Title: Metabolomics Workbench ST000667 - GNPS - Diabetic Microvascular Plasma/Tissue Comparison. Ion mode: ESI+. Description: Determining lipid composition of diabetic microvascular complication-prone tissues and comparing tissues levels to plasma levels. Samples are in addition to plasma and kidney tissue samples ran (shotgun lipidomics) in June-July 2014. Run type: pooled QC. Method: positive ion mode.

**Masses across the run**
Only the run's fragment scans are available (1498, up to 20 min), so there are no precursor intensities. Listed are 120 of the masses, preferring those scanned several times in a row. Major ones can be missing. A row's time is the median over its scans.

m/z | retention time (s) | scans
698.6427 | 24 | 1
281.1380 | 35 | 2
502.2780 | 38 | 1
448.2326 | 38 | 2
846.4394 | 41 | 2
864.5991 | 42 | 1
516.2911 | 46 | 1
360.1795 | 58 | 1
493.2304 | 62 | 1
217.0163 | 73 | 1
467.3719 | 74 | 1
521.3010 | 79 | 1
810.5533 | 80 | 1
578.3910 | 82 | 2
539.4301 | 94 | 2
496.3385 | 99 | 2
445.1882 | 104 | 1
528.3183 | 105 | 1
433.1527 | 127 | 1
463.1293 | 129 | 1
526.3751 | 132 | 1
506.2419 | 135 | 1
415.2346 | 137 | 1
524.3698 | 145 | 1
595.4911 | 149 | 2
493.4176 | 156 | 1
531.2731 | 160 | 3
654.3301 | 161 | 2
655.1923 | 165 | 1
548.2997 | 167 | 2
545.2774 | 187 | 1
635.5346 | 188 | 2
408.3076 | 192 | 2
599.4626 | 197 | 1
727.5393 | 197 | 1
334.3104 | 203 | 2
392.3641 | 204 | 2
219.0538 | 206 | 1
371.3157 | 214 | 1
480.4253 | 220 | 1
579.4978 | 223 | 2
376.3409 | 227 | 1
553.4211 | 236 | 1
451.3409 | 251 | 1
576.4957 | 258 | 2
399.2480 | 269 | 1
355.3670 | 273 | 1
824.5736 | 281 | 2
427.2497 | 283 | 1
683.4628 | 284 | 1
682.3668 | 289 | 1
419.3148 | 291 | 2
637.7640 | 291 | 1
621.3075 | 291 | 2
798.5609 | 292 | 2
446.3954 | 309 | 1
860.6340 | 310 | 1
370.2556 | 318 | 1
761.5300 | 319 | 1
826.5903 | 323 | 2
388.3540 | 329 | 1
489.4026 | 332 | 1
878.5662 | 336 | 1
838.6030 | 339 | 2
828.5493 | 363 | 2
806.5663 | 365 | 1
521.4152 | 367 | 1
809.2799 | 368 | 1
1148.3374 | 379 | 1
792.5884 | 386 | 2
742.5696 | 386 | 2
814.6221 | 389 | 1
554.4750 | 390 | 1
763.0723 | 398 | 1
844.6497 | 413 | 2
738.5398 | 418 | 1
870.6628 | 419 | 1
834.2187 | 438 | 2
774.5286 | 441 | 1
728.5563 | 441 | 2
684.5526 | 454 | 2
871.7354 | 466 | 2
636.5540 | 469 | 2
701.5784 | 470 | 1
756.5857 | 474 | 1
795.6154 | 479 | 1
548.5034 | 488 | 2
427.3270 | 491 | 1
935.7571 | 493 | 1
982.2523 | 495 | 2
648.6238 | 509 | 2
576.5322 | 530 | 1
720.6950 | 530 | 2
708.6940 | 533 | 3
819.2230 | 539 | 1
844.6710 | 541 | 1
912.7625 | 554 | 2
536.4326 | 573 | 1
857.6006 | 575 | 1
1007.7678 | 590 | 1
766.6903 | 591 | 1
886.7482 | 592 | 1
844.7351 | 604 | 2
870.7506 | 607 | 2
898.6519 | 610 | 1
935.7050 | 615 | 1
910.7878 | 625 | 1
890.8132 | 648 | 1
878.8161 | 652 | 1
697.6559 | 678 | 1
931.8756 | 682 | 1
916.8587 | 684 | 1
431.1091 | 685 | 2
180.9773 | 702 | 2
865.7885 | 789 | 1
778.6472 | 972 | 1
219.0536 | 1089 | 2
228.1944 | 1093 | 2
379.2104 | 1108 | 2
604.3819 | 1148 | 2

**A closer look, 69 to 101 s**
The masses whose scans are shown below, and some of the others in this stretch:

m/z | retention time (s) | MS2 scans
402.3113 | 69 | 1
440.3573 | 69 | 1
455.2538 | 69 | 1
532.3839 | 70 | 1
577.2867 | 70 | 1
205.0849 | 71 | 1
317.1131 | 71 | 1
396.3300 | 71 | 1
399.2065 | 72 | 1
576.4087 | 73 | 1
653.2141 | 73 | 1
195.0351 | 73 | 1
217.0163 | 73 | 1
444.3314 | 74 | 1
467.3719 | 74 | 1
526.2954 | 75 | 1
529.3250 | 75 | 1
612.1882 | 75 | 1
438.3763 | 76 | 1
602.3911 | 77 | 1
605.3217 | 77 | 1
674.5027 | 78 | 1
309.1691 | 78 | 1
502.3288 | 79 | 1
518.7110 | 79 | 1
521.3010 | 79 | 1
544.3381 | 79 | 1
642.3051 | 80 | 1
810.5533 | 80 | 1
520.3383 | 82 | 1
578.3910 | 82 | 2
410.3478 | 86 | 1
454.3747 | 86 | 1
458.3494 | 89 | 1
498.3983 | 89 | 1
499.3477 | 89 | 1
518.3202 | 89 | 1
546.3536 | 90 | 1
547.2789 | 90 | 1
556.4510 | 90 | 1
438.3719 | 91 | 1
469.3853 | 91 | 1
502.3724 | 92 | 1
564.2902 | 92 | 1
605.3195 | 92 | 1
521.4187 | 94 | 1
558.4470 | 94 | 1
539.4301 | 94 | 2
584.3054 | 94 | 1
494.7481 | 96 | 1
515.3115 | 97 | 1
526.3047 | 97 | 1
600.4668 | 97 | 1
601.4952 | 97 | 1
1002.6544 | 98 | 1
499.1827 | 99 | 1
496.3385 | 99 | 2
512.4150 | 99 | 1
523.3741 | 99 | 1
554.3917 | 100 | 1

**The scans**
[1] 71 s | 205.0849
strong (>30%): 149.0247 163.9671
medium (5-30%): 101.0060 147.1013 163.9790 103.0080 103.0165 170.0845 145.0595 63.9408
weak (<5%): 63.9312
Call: Tentative composition C12H13O3+.

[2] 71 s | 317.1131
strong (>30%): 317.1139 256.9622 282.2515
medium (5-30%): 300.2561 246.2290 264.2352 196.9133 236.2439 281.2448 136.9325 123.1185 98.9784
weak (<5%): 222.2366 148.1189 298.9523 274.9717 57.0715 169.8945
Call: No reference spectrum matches. No confident formula.

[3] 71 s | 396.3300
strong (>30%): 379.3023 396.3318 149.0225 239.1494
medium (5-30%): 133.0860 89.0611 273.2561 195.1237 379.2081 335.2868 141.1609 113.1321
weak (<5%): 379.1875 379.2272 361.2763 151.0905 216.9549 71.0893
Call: Composition C20H46NO6+; not identified further. This scan alone may not settle the call.

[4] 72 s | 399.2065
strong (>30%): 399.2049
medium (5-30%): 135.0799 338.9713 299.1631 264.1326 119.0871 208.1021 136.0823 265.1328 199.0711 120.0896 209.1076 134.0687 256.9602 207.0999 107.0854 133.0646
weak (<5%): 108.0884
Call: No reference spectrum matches. No confident formula. Low-mass fragments fit 107.0854 C8H11+.

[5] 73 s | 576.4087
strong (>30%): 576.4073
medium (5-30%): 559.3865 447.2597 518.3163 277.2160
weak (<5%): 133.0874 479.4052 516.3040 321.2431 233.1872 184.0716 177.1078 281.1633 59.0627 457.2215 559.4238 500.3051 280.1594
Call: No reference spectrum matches. No confident formula. Precursor loses NH3 to 559.3865. Low-mass fragments fit 133.0874 C6H13O3+. Possible markers: 133.0874 (polyethylene glycol unit).

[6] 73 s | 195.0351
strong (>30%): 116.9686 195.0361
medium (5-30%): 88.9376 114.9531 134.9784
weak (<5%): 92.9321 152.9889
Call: Reads as inorganic or metal-containing ion.

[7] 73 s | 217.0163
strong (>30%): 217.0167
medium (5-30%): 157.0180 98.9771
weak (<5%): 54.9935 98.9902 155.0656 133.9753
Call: Reads as inorganic or metal-containing ion. This scan alone may not settle the call.

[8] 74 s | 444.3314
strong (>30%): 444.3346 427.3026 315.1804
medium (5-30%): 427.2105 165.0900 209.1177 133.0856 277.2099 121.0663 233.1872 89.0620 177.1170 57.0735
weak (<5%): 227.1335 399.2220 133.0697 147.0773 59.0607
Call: Composition C24H46NO6+; not identified further. This scan alone may not settle the call.

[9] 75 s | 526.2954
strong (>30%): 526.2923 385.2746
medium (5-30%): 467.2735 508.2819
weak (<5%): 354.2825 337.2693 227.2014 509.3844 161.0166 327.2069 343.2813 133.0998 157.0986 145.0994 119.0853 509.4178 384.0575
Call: Likely the lipid LPE 22:6 (C27H44NO7P, [M+H]+).
Annotated peaks: 526.2923: C27H45NO7P+ (precursor); 508.2819: C27H43NO6P+ loss of H2O; 385.2746: C25H37O3+; 354.2825: C24H36NO+

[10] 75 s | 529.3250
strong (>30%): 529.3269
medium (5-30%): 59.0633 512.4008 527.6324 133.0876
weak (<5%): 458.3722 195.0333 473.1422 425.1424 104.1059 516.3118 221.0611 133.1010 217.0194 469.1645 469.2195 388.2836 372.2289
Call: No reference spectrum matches. No confident formula. Low-mass fragments fit 133.1010 C10H13+.

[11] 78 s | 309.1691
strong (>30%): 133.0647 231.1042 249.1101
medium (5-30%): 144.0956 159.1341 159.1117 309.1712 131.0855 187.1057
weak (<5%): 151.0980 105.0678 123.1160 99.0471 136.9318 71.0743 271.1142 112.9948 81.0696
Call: Tentative composition C17H25O5+. The call may need more than this one scan.

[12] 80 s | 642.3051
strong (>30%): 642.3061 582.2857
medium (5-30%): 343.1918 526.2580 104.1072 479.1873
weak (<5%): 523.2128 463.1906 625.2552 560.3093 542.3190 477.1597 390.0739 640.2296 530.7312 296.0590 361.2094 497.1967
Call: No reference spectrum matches. No confident formula. Precursor loses C2H4O2 to 582.2857. Low-mass fragments fit 104.1072 C5H14NO+.

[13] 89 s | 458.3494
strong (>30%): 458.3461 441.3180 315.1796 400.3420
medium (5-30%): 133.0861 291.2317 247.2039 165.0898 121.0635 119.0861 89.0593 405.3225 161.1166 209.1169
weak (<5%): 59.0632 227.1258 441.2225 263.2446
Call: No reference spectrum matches. No confident formula. Low-mass fragments fit 119.0861 C9H11+, 89.0593 C4H9O2+.

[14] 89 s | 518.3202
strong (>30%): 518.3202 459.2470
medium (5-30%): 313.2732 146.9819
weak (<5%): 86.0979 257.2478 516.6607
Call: A weak lead: LPC 16:0, C24H50NO7P, [M+Na]+.
Annotated peaks: 518.3202: C24H50NNaO7P+ (precursor); 459.2470: C21H41NaO7P+ loss of C3H9N; 313.2732: C19H37O3+; 146.9819: C2H5NaO4P+

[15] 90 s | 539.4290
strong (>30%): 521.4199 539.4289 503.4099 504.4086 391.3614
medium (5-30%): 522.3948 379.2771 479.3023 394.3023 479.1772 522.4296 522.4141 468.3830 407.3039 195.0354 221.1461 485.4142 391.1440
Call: Tentative composition C32H59O6+.
Possible structures for C32H58O6 [M+H]+ (probability): 13,20-dioxodotriacontanedioic acid, O=C(O)CCCCCCCCCCCC(=O)CCCCCCC(=O)CCCCCCCCCCCC(=O)O 0.16; none of these 0.84
Annotated peaks: 539.4289: C32H59O6+ (precursor); 522.4296: C32H58O5+•; 521.4199: C32H57O5+ loss of H2O; 503.4099: C32H55O4+ loss of 2 H2O

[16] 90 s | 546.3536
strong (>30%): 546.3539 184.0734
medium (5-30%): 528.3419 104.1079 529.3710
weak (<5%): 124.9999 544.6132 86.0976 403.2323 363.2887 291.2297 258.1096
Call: [M+H]+ of LPC 20:3, C28H52NO7P (rule-based lipid annotation).
Annotated peaks: 546.3539: C28H53NO7P+ (precursor); 184.0734: C5H15NO4P+; 124.9999: C2H6O4P+; 104.1079: C5H14NO+

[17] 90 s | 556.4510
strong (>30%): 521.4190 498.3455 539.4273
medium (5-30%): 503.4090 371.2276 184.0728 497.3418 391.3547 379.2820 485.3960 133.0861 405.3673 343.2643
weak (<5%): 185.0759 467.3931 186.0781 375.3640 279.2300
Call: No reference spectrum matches. No confident formula. Precursor loses NH3 to 539.4273, H2O + NH3 to 521.4190.

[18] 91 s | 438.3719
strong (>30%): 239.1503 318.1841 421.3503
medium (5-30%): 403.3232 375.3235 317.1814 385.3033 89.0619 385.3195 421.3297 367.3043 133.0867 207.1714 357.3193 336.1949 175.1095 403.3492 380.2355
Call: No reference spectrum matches. No confident formula. Precursor loses NH3 to 421.3503. Low-mass fragments fit 133.0867 C6H13O3+.

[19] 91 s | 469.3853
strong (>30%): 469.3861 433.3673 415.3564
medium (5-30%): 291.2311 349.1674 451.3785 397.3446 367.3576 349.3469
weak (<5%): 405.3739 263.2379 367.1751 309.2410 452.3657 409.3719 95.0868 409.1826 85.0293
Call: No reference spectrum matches. Candidate ion formulas, none certain: C28H53O5+ 0.90; C26H54NaO5+ 0.08. Top candidate: [M+H]+ of C28H52O5. Assuming C28H53O5+: assigned ions: 451.3785 C28H51O4+, 433.3673 C28H49O3+, 415.3564 C28H47O2+, 405.3739 C27H49O2+, 367.3576 C24H47O2+, 349.3469 C24H45O+, 263.2379 C18H31O+. Precursor loses H2O to 451.3785, 2 H2O to 433.3673, 3 H2O to 415.3564.

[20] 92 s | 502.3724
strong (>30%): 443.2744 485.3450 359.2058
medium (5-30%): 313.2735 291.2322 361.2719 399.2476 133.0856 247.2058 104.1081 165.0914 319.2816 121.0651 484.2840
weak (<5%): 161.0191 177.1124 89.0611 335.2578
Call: Tentative composition C27H52NO7+.

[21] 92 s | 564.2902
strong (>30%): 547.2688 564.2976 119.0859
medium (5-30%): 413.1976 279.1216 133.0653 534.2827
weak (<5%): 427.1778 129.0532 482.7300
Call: Tentative composition C33H42NO7+.
Annotated peaks: 564.2976: C33H42NO7+ (precursor); 547.2688: C33H39O7+ loss of NH3; 413.1976: C24H29O6+; 133.0653: C9H9O+; 119.0859: C9H11+

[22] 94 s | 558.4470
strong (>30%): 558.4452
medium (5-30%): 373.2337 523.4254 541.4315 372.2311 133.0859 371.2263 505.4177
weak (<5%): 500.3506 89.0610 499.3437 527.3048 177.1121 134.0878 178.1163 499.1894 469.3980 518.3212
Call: Tentative composition C28H62NO9+. What was isolated is the M+2 isotope of that ion.

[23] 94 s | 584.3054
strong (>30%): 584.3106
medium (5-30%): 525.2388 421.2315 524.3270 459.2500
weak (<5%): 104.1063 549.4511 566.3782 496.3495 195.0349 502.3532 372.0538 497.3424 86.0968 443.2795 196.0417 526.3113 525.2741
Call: Elutes with scan 16, and the two masses fit one molecule, C28H52NO7P, as [M+H]+ there and [M+K]+ here. From this scan alone: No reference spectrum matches. No confident formula. Low-mass fragments fit 104.1063 C5H14NO+, 86.0968 C5H12N+. Possible markers: 104.1063 (choline).

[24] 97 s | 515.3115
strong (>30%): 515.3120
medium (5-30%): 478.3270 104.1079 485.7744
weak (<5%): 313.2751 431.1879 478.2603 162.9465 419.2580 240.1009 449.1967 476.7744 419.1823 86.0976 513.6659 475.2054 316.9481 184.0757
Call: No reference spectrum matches. No confident formula. Low-mass fragments fit 104.1079 C5H14NO+, 86.0976 C5H12N+. Possible markers: 104.1079 (choline).

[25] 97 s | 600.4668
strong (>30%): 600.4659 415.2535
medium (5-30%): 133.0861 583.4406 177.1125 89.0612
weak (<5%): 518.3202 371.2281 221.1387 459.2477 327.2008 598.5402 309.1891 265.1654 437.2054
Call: [M+NH4]+ of C30H62O10; a weak lead is Polidocanol, CCCCCCCCCCCCOCCOCCOCCOCCOCCOCCOCCOCCOCCO or something close to it. Class: Organooxygen compounds.
Annotated peaks: 600.4659: C30H66NO10+ (precursor); 583.4406: C30H63O10+ loss of NH3; 415.2535: C18H39O10+; 371.2281: C16H35O9+; 221.1387: C10H21O5+; 177.1125: C8H17O4+; 133.0861: C6H13O3+

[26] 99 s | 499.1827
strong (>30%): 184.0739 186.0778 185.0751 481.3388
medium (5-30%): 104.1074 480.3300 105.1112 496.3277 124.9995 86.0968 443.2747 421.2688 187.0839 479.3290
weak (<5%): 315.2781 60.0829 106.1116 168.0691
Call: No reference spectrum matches. No confident formula. Low-mass fragments fit 104.1074 C5H14NO+, 86.0968 C5H12N+. Possible markers: 104.1074 (choline).

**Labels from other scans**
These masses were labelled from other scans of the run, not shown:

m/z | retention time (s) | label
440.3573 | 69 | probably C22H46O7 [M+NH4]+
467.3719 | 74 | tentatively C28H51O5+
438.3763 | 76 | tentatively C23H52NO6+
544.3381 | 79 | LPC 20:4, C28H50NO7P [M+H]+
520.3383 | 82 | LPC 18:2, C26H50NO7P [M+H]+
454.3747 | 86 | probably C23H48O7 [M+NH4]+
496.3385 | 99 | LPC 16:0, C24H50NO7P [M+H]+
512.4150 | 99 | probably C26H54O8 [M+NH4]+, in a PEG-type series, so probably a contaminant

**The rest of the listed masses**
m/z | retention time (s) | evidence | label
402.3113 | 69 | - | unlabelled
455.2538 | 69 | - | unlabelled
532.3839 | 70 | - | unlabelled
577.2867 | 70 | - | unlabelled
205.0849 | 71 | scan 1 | tentatively C12H13O3+
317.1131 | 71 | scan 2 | unlabelled
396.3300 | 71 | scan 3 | probably C20H46NO6+
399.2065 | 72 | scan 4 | unlabelled
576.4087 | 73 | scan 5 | unlabelled
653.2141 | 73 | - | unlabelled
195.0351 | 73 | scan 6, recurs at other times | probably an inorganic or metal-containing ion (perhaps background, or a peak's tail)
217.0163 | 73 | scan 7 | probably an inorganic or metal-containing ion
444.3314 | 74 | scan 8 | probably C24H46NO6+
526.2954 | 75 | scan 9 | likely LPE 22:6, C27H44NO7P [M+H]+
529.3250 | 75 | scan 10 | unlabelled
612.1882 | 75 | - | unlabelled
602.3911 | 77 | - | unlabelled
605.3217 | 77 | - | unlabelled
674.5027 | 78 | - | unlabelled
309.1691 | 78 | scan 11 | tentatively C17H25O5+
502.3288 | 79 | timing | probably [M+H-H2O]+ of the molecule that gives 520.3383 (LPC 18:2)
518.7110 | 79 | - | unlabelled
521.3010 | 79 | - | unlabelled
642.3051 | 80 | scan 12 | unlabelled
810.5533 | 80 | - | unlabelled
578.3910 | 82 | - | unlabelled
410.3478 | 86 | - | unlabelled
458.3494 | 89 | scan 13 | unlabelled
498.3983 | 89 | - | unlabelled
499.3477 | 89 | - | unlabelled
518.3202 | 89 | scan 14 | tentatively LPC 16:0, C24H50NO7P [M+Na]+
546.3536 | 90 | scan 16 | LPC 20:3, C28H52NO7P [M+H]+
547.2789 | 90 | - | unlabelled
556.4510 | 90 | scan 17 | unlabelled
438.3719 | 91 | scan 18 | unlabelled
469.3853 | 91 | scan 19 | unlabelled
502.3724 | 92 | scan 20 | tentatively C27H52NO7+
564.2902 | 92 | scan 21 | tentatively C33H42NO7+
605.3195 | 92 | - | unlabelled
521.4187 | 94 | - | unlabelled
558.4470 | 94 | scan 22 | perhaps an isotope peak of C28H62NO9+
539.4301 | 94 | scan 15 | tentatively C32H59O6+
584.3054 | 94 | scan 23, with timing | probably [M+K]+ of the molecule that gives 546.3536 (LPC 20:3)
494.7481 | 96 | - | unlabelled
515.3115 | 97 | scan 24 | unlabelled
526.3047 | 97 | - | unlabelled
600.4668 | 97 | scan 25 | tentatively Polidocanol or an isomer, C30H62O10 [M+NH4]+, usually a lab contaminant
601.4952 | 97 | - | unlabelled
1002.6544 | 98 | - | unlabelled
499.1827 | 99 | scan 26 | unlabelled
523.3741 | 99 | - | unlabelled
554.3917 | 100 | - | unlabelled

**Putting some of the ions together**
- At 82 s, 2 masses probably come from one molecule, LPC 18:2 (C26H50NO7P): 520.3383 [M+H]+ and 502.3288 [M+H-H2O]+.
- At 90 s, 2 masses probably come from one molecule, LPC 20:3 (C28H52NO7P): 546.3536 [M+H]+ and 584.3054 [M+K]+.